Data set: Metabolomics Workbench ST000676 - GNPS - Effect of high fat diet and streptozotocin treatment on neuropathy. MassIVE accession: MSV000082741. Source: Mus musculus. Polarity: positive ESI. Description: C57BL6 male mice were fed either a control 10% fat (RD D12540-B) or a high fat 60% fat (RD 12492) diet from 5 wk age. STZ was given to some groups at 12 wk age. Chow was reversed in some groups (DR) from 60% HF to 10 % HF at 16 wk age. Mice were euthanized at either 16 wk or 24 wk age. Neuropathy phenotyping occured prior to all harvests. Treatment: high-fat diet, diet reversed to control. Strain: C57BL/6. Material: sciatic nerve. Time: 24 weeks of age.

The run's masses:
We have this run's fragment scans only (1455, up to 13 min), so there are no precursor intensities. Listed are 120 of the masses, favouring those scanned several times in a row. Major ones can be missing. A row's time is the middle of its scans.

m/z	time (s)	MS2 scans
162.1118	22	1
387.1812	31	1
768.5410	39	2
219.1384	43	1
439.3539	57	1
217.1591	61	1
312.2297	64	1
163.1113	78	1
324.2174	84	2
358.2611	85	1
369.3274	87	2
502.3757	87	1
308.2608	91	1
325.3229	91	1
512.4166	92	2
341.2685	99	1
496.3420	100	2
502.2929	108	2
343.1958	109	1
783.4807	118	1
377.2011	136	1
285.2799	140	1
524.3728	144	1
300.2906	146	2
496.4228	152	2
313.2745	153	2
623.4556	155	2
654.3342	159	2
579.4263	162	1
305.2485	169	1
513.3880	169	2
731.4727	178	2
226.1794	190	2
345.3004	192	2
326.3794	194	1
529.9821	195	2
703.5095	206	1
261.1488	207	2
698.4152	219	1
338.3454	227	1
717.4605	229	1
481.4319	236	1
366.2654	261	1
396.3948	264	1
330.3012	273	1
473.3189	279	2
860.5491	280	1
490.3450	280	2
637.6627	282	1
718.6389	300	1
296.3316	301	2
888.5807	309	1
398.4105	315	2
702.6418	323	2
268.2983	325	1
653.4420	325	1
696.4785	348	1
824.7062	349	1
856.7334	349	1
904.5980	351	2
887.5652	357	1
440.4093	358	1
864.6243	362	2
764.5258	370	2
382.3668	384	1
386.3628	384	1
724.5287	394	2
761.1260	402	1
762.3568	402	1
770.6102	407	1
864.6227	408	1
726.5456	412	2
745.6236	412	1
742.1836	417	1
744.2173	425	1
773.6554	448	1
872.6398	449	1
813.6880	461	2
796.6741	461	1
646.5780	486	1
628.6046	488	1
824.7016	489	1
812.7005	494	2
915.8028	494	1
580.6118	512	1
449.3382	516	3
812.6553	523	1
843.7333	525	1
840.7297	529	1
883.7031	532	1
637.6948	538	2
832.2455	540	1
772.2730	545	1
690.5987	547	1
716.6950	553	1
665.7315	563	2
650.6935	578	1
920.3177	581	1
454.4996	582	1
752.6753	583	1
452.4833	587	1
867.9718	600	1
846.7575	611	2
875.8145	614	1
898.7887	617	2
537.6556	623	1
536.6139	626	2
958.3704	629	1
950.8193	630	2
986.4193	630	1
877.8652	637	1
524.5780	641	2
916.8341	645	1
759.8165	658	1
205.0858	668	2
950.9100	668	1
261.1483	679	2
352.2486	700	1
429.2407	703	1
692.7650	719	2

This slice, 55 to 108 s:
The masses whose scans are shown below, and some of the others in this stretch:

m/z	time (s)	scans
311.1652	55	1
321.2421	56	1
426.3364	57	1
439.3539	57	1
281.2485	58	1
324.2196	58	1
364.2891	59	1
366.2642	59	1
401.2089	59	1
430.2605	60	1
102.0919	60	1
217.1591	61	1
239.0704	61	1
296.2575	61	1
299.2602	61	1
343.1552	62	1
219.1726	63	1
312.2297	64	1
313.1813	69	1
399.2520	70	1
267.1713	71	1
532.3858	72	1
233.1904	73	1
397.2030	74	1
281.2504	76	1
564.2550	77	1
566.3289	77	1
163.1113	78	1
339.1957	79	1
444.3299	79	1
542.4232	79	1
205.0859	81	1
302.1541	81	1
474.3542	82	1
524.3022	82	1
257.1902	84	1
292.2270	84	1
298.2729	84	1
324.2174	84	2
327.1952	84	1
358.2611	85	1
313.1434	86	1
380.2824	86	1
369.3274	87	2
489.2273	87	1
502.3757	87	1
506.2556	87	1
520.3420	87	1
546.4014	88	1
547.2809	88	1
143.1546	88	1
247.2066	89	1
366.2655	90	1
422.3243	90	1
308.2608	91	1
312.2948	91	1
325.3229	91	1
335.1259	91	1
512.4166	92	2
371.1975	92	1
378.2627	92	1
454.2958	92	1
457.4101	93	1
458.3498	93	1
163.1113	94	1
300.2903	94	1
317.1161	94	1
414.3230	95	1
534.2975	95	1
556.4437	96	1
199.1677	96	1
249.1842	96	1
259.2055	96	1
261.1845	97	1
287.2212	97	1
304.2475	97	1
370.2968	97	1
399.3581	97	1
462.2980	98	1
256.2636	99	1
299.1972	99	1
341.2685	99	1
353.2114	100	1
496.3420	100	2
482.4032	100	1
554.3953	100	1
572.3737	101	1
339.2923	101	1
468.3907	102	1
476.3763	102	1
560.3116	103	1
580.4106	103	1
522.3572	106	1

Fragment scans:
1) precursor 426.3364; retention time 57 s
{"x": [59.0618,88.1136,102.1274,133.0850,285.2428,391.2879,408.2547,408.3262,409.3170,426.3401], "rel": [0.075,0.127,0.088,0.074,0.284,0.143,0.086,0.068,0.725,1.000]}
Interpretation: Fragments with one fitting formula: 102.1274 C6H16N+.

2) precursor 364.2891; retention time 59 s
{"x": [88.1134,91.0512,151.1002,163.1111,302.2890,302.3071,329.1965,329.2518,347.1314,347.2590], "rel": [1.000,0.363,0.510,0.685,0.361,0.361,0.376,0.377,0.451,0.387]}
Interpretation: Best ion formula, uncertain: C19H42NO3S+.

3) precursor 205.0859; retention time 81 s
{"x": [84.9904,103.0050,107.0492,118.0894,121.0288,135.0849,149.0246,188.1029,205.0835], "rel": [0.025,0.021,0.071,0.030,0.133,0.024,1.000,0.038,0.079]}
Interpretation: Composition C12H13O3+; not identified further. This scan alone may not settle the call.

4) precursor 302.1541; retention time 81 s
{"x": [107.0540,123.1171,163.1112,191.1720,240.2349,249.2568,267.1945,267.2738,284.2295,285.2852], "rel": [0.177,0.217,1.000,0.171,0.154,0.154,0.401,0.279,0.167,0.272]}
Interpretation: Fragments with one fitting formula: 123.1171 C9H15+.

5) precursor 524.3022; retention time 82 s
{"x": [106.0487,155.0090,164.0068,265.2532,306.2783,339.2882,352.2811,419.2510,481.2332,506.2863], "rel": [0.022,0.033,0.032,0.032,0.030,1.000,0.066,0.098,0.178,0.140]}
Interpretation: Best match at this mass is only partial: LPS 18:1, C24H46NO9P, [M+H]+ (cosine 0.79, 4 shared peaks).

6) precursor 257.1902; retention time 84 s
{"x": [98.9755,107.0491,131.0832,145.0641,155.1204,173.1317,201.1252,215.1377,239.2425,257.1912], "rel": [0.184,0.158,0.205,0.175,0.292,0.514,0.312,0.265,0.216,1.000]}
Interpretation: Best ion formula, uncertain: C18H25O+.

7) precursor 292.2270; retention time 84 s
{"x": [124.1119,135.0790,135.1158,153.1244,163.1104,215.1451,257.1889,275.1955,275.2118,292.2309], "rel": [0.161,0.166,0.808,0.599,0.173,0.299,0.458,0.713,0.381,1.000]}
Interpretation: Precursor loses H2O + NH3 to 257.1889. Fragments with one fitting formula: 124.1119 C8H14N+.

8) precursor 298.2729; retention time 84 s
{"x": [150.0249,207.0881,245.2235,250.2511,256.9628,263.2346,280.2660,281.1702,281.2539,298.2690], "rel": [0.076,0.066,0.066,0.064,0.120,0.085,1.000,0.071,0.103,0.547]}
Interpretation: Best ion formula, uncertain: C18H36NO2+. This scan alone may not settle the call.

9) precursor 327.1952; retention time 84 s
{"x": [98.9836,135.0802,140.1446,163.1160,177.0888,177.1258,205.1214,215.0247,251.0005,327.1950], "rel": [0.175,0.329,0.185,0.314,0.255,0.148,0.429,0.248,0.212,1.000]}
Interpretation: Best ion formula, uncertain: C21H27O3+. This scan alone may not settle the call.

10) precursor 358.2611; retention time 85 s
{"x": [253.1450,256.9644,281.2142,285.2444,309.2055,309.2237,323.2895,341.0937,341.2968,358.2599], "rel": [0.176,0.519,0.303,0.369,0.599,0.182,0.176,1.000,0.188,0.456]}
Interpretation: Not annotated.

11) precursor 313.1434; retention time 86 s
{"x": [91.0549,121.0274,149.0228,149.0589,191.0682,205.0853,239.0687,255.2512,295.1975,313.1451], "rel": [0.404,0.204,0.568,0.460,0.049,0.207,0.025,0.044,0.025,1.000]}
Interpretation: [M+H]+ of C19H20O4; a weak lead is Benzyl butyl phthalate, CCCCOC(=O)c1ccccc1C(=O)OCc1ccccc1 or something close to it. Confidence 0.68. Class: Benzene and substituted derivatives.
Peak formulas, by exact mass: 91.0549 C7H7+; 121.0274 C7H5O2+; 149.0228 C8H5O3+; 149.0589 C9H9O2+; 205.0853 C12H13O3+; 239.0687 C15H11O3+; 313.1451 C19H21O4+ (precursor)

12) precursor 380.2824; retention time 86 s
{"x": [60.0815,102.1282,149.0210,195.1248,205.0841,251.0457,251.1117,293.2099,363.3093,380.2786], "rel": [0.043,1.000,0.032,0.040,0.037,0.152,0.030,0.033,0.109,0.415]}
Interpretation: Candidate ion formulas, none certain: C22H38NO4+ 0.27. Fragments with one fitting formula: 102.1282 C6H16N+.

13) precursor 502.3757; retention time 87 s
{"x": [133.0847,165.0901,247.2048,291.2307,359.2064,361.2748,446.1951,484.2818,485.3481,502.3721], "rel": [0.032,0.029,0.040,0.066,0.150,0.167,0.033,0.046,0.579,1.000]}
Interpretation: C27H52NO7+; most likely C27H48O7 as [M+NH4]+. No structure assigned. Confidence 0.87. Class: Benzene and substituted derivatives.
Ranked candidates for C27H48O7 [M+NH4]+: CCCCCCC(C)(C)c1ccc(OCCOCCOCCOCCOCCOCCO)cc1, p=0.13; CCCCCCCCCc1ccc(OCCOCCOCCOCCOCCOCCO)cc1, p=0.12; other, p=0.75
Peak formulas, by exact mass: 165.0901 C10H13O2+; 247.2048 C17H27O+; 359.2064 C18H31O7+; 485.3481 C27H49O7+; 502.3721 C27H52NO7+ (precursor)

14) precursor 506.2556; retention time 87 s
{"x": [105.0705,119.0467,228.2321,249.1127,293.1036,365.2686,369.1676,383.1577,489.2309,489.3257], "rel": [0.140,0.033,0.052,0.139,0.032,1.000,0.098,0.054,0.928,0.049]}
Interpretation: Best ion formula, uncertain: C30H36NO6+.

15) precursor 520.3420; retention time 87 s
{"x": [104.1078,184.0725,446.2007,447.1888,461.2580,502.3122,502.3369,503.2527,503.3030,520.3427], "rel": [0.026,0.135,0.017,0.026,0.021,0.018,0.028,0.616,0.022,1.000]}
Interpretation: Composition C26H51NO7P+; not identified further.

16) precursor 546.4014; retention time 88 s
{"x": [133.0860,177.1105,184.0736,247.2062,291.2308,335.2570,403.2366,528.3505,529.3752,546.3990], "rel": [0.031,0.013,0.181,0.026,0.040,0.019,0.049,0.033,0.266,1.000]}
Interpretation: Precursor loses NH3 to 529.3752.

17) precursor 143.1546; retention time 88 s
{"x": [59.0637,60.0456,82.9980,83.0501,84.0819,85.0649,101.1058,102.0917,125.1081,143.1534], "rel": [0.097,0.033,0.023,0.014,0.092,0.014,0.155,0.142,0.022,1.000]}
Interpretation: Best ion formula, uncertain: C8H19N2+. This ion alone may not settle the call.

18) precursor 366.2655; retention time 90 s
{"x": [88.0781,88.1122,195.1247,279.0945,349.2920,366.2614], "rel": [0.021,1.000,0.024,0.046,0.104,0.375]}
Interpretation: Best ion formula, uncertain: C21H36NO4+. Confidence 0.85.
Peak formulas, by exact mass: 88.1122 C5H14N+; 366.2614 C21H36NO4+ (precursor)

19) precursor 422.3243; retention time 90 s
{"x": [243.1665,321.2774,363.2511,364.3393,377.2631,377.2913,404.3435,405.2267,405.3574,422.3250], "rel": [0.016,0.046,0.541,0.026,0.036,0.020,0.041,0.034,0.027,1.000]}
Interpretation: Composition C23H45NNaO4+; not identified further. Confidence 0.91. Class: Fatty Acyls. This scan alone may not settle the call.
Peak formulas, by exact mass: 363.2511 C20H36NaO4+; 422.3250 C23H45NNaO4+ (precursor)

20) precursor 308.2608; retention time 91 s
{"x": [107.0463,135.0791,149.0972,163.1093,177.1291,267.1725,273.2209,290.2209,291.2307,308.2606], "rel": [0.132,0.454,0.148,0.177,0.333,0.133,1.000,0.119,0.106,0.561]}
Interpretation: Best ion formula, uncertain: C19H34NO2+. This scan alone may not settle the call.

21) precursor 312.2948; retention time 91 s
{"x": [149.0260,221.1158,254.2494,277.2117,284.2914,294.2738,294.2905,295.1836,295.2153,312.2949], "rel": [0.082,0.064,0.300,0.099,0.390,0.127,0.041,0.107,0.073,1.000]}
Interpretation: Not annotated.

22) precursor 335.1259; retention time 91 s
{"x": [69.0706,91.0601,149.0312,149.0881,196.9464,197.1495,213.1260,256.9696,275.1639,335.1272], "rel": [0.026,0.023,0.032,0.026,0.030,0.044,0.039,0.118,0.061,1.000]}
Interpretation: Composition C19H20NaO4+; not identified further. This ion alone may not settle the call.

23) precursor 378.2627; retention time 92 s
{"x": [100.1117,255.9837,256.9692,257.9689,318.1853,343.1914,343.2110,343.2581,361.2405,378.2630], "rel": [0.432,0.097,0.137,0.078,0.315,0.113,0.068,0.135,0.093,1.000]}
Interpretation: Composition C22H36NO4+; not identified further. This scan alone may not settle the call.

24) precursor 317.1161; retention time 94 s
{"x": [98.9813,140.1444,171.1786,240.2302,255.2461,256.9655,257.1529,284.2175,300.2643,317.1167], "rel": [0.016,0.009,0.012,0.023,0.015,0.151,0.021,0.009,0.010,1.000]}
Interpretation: Best ion formula, uncertain: C16H22KO4+. This ion alone may not settle the call.

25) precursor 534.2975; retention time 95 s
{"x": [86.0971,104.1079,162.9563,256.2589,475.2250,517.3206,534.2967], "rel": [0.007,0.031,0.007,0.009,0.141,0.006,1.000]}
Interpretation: C24H50KNO7P+; most likely C24H50NO7P as [M+K]+. No structure assigned. Confidence 0.83. Class: Glycerophospholipids.
Peak formulas, by exact mass: 86.0971 C5H12N+; 104.1079 C5H14NO+; 162.9563 C2H5KO4P+; 475.2250 C21H41KO7P+; 534.2967 C24H50KNO7P+ (precursor)

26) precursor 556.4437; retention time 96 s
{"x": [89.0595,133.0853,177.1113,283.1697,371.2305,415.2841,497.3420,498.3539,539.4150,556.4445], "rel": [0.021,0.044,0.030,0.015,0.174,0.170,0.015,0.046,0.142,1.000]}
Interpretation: Composition C28H62NO9+; not identified further.

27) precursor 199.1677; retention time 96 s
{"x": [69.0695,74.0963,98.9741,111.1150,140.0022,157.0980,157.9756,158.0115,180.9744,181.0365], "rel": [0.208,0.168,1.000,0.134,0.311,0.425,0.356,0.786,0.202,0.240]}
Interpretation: Fragments with one fitting formula: 69.0695 C5H9+.

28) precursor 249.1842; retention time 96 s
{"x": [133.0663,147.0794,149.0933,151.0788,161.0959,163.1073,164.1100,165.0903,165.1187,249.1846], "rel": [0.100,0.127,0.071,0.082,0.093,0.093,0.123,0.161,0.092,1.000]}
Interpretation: Best ion formula, uncertain: C16H25O2+.

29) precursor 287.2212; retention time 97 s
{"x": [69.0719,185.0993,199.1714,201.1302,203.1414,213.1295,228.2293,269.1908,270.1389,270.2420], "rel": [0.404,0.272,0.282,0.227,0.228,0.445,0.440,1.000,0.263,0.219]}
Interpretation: Best ion formula, uncertain: C16H31O4+. This scan alone may not settle the call.

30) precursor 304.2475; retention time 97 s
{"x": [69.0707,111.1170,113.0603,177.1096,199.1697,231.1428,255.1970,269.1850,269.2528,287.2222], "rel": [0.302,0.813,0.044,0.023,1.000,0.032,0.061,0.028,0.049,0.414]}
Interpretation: Candidate ion formulas, none certain: C16H34NO4+ 0.77. If C16H34NO4+: peaks explained: 287.2222 C16H31O4+, 255.1970 C15H27O3+, 199.1697 C12H23O2+, 113.0603 C6H9O2+, 111.1170 C8H15+, 69.0707 C5H9+.

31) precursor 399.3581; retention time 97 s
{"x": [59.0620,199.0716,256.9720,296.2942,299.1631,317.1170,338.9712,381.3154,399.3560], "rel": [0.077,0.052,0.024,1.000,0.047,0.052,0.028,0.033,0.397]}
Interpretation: [M+H]+ of C23H46N2O3; probably pendecamaine, CCCCCCCCCCCCCCCC(=O)NCCC[N+](C)(C)CC(=O)[O-] or a near isomer. Confidence 0.80. Class: Carboxylic acids and derivatives.
Peak formulas, by exact mass: 296.2942 C19H38NO+; 399.3560 C23H47N2O3+ (precursor)

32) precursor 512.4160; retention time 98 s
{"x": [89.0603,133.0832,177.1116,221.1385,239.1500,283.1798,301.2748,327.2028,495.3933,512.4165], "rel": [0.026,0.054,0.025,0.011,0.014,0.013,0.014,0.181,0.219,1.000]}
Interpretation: Best ion formula, uncertain: C26H58NO8+. This scan alone may not settle the call.

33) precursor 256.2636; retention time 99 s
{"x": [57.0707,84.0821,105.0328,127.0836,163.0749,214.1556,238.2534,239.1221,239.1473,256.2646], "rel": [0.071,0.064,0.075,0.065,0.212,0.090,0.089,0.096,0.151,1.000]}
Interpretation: Best ion formula, uncertain: C16H34NO+.

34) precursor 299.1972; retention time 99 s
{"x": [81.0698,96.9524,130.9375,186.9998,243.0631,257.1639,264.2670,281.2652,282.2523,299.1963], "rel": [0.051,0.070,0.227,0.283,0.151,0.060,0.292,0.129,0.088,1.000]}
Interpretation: Fragments with one fitting formula: 81.0698 C6H9+.

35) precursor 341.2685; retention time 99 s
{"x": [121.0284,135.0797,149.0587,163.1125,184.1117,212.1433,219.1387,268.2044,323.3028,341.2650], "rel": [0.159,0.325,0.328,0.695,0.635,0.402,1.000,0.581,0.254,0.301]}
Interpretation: Unknown.

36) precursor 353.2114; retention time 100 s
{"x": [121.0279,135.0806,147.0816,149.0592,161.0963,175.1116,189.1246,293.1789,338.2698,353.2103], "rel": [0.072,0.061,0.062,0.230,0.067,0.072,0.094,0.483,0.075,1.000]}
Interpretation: Best ion formula, uncertain: C23H29O3+. This scan alone may not settle the call.

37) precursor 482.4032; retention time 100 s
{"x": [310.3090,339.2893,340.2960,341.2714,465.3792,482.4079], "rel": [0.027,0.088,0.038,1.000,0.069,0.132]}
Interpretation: Candidate ion formulas, none certain: C32H52NO2+ 0.29.

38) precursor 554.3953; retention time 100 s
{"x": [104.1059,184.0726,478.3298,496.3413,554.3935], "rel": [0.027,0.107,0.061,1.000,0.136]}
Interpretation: Candidate ion formulas, none certain: C33H52N3O4+ 0.10.

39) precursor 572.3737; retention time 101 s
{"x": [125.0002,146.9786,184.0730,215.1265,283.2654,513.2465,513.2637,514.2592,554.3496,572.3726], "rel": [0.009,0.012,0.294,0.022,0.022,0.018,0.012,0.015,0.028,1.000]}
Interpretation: Probably LPC 22:4, C30H54NO7P, as [M+H]+. Confidence 0.80.
Peak formulas, by exact mass: 184.0730 C5H15NO4P+; 215.1265 C11H19O4+; 572.3726 C30H55NO7P+ (precursor)

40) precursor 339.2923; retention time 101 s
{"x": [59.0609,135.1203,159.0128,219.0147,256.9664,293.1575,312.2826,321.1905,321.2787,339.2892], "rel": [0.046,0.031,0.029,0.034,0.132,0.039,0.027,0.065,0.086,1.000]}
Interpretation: Best ion formula, uncertain: C21H39O3+. This scan alone may not settle the call.

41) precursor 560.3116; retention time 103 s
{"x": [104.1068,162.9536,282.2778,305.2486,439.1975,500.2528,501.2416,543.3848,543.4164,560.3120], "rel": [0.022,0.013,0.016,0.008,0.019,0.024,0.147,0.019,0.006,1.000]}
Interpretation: Best ion formula, uncertain: C26H52KNO7P+. This scan alone may not settle the call.

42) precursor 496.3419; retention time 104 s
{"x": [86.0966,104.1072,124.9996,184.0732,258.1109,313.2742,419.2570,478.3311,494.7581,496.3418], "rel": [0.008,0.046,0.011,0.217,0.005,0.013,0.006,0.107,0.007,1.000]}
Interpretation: Appears at about the same time as scan 25, and together they fit one molecule, C24H50NO7P, as [M+K]+ there and [M+H]+ here. Level 3: LPC 16:0 | C24H50NO7P | [M+H]+.
Peak formulas, by exact mass: 104.1072 C5H14NO+; 124.9996 C2H6O4P+; 184.0732 C5H15NO4P+; 313.2742 C19H37O3+; 478.3311 C24H49NO6P+; 496.3418 C24H51NO7P+ (precursor)

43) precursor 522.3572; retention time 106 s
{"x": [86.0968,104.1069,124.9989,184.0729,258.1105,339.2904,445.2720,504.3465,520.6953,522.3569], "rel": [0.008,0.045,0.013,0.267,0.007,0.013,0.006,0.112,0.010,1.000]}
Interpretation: lysophosphatidylcholine; LPC 18:1; C26H52NO7P; [M+H]+.
Peak formulas, by exact mass: 104.1069 C5H14NO+; 124.9989 C2H6O4P+; 184.0729 C5H15NO4P+; 339.2904 C21H39O3+; 504.3465 C26H51NO6P+; 522.3569 C26H53NO7P+ (precursor)

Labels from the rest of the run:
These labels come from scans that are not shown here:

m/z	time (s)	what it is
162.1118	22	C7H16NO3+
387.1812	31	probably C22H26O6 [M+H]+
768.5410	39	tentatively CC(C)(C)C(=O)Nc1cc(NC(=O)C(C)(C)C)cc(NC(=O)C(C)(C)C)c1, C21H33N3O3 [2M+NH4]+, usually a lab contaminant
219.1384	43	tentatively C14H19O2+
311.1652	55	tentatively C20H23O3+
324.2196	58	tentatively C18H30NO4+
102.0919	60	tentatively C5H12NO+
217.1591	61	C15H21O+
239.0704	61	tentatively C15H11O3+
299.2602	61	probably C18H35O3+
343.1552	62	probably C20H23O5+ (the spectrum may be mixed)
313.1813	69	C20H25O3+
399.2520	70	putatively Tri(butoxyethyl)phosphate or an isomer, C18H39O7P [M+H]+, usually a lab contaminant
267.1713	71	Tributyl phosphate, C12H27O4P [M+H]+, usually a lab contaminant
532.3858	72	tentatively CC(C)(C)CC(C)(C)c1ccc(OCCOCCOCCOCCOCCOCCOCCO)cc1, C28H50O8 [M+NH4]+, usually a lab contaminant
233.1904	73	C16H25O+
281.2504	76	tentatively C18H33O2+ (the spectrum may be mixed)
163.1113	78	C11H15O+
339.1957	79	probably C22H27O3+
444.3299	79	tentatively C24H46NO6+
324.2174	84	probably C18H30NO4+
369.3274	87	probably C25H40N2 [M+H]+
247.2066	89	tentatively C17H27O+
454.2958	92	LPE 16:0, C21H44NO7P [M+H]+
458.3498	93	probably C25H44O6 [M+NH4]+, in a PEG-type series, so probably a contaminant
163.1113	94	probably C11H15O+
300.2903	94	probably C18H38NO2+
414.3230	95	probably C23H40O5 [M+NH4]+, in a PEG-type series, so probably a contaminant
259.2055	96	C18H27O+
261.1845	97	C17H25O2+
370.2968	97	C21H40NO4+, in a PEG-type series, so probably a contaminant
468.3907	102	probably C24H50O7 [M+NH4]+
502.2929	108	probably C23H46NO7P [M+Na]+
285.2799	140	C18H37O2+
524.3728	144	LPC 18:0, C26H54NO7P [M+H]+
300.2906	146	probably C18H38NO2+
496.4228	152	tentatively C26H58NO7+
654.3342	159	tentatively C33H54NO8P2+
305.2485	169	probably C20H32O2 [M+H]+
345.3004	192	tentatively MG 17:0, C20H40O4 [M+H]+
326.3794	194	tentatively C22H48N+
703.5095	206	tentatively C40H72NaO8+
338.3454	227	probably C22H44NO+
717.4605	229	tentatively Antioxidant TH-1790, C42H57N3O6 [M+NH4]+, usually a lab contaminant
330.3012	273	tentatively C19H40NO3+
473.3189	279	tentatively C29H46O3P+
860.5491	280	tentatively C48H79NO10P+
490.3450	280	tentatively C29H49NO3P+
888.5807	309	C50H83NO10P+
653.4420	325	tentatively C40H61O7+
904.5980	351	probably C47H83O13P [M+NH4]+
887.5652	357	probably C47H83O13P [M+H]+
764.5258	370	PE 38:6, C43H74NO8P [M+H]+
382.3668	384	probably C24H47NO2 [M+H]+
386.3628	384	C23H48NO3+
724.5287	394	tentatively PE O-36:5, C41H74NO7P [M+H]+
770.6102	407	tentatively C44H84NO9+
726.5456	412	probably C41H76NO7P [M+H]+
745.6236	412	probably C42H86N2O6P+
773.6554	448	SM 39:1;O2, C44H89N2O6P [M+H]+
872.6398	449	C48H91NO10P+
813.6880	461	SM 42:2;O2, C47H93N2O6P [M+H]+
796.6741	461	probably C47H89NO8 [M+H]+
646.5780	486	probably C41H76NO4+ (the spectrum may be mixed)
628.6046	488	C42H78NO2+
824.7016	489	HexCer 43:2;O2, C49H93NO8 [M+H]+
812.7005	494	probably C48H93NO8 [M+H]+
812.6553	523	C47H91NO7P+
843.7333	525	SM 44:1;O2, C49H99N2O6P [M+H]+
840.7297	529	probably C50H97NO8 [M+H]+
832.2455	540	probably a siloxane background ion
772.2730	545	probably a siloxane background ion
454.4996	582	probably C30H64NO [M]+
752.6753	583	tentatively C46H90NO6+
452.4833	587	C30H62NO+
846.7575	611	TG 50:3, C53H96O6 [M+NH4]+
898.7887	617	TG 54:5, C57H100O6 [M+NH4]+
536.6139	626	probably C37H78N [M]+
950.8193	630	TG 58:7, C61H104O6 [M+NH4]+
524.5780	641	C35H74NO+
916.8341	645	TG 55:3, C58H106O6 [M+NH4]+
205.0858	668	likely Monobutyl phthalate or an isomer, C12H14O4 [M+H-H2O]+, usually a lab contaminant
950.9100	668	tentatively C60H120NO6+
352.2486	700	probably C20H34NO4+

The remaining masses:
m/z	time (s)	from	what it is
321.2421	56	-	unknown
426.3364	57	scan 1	unknown
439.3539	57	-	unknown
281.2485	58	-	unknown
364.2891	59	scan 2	tentatively C19H42NO3S+
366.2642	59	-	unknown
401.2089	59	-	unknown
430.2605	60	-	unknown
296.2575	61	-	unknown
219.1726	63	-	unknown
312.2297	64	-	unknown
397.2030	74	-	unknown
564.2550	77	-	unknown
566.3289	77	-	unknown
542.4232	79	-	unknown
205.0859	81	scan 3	probably C12H13O3+
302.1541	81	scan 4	unknown
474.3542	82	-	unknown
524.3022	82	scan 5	unknown
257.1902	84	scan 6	tentatively C18H25O+
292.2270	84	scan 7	unknown
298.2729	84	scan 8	tentatively C18H36NO2+
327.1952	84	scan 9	tentatively C21H27O3+
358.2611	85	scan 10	unknown
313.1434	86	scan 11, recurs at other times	tentatively Benzyl butyl phthalate or an isomer, C19H20O4 [M+H]+, usually a lab contaminant (perhaps background, or a peak's tail)
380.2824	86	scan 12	unknown
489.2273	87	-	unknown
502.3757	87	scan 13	probably C27H48O7 [M+NH4]+, in a PEG-type series, so probably a contaminant
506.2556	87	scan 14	tentatively C30H36NO6+
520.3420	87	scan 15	probably C26H51NO7P+
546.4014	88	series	probably a PEG-type polymer or detergent, one of a series 44.026 Da apart in neutral mass
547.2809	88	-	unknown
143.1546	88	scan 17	tentatively C8H19N2+
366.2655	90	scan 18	tentatively C21H36NO4+
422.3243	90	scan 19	probably C23H45NNaO4+
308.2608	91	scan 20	tentatively C19H34NO2+
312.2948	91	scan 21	unknown
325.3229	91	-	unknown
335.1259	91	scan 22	probably C19H20NaO4+
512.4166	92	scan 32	tentatively C26H58NO8+
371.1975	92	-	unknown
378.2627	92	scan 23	probably C22H36NO4+
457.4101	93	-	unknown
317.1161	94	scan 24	tentatively C16H22KO4+
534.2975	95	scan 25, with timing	probably [M+K]+ of the molecule that gives 496.3420 (LPC 16:0)
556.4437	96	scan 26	probably C28H62NO9+
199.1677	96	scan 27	unknown
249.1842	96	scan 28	tentatively C16H25O2+
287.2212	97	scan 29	tentatively C16H31O4+
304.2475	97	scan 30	unknown
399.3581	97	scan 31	likely pendecamaine or an isomer, C23H46N2O3 [M+H]+, usually a lab contaminant
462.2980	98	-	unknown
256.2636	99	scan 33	tentatively C16H34NO+
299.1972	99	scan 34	unknown
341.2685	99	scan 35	unknown
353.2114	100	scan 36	tentatively C23H29O3+
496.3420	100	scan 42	LPC 16:0, C24H50NO7P [M+H]+
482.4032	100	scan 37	unknown
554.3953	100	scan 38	unknown
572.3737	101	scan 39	likely LPC 22:4, C30H54NO7P [M+H]+
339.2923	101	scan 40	tentatively C21H39O3+
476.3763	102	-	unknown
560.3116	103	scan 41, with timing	probably [M+K]+ of the molecule that gives 522.3572 (LPC 18:1)
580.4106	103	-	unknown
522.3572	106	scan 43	LPC 18:1, C26H52NO7P [M+H]+
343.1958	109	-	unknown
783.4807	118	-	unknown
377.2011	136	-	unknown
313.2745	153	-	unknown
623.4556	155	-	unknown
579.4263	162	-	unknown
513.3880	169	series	probably a PEG-type polymer or detergent, one of a series 44.026 Da apart in neutral mass
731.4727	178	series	probably a PEG-type polymer or detergent, one of a series 44.026 Da apart in neutral mass
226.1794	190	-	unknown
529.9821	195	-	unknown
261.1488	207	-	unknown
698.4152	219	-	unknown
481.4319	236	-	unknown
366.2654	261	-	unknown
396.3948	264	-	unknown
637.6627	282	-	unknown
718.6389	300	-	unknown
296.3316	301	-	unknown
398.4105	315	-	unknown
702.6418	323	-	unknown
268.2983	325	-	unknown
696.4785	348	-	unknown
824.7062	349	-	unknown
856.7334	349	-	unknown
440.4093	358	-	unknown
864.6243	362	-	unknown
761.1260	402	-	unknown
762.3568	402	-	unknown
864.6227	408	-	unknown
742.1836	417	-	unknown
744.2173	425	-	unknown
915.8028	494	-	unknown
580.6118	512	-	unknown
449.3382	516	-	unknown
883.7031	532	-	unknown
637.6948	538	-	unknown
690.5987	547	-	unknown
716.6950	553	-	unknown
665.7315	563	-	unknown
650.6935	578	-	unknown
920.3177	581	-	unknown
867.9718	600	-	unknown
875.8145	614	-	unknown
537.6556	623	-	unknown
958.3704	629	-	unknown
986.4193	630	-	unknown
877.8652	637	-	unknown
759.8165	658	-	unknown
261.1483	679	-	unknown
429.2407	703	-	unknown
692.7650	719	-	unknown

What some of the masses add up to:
- At 100 s, 2 masses probably come from one molecule, LPC 16:0 (C24H50NO7P): 496.3420 [M+H]+ and 534.2975 [M+K]+.
- At 106 s, 2 masses probably come from one molecule, LPC 18:1 (C26H52NO7P): 522.3572 [M+H]+ and 560.3116 [M+K]+.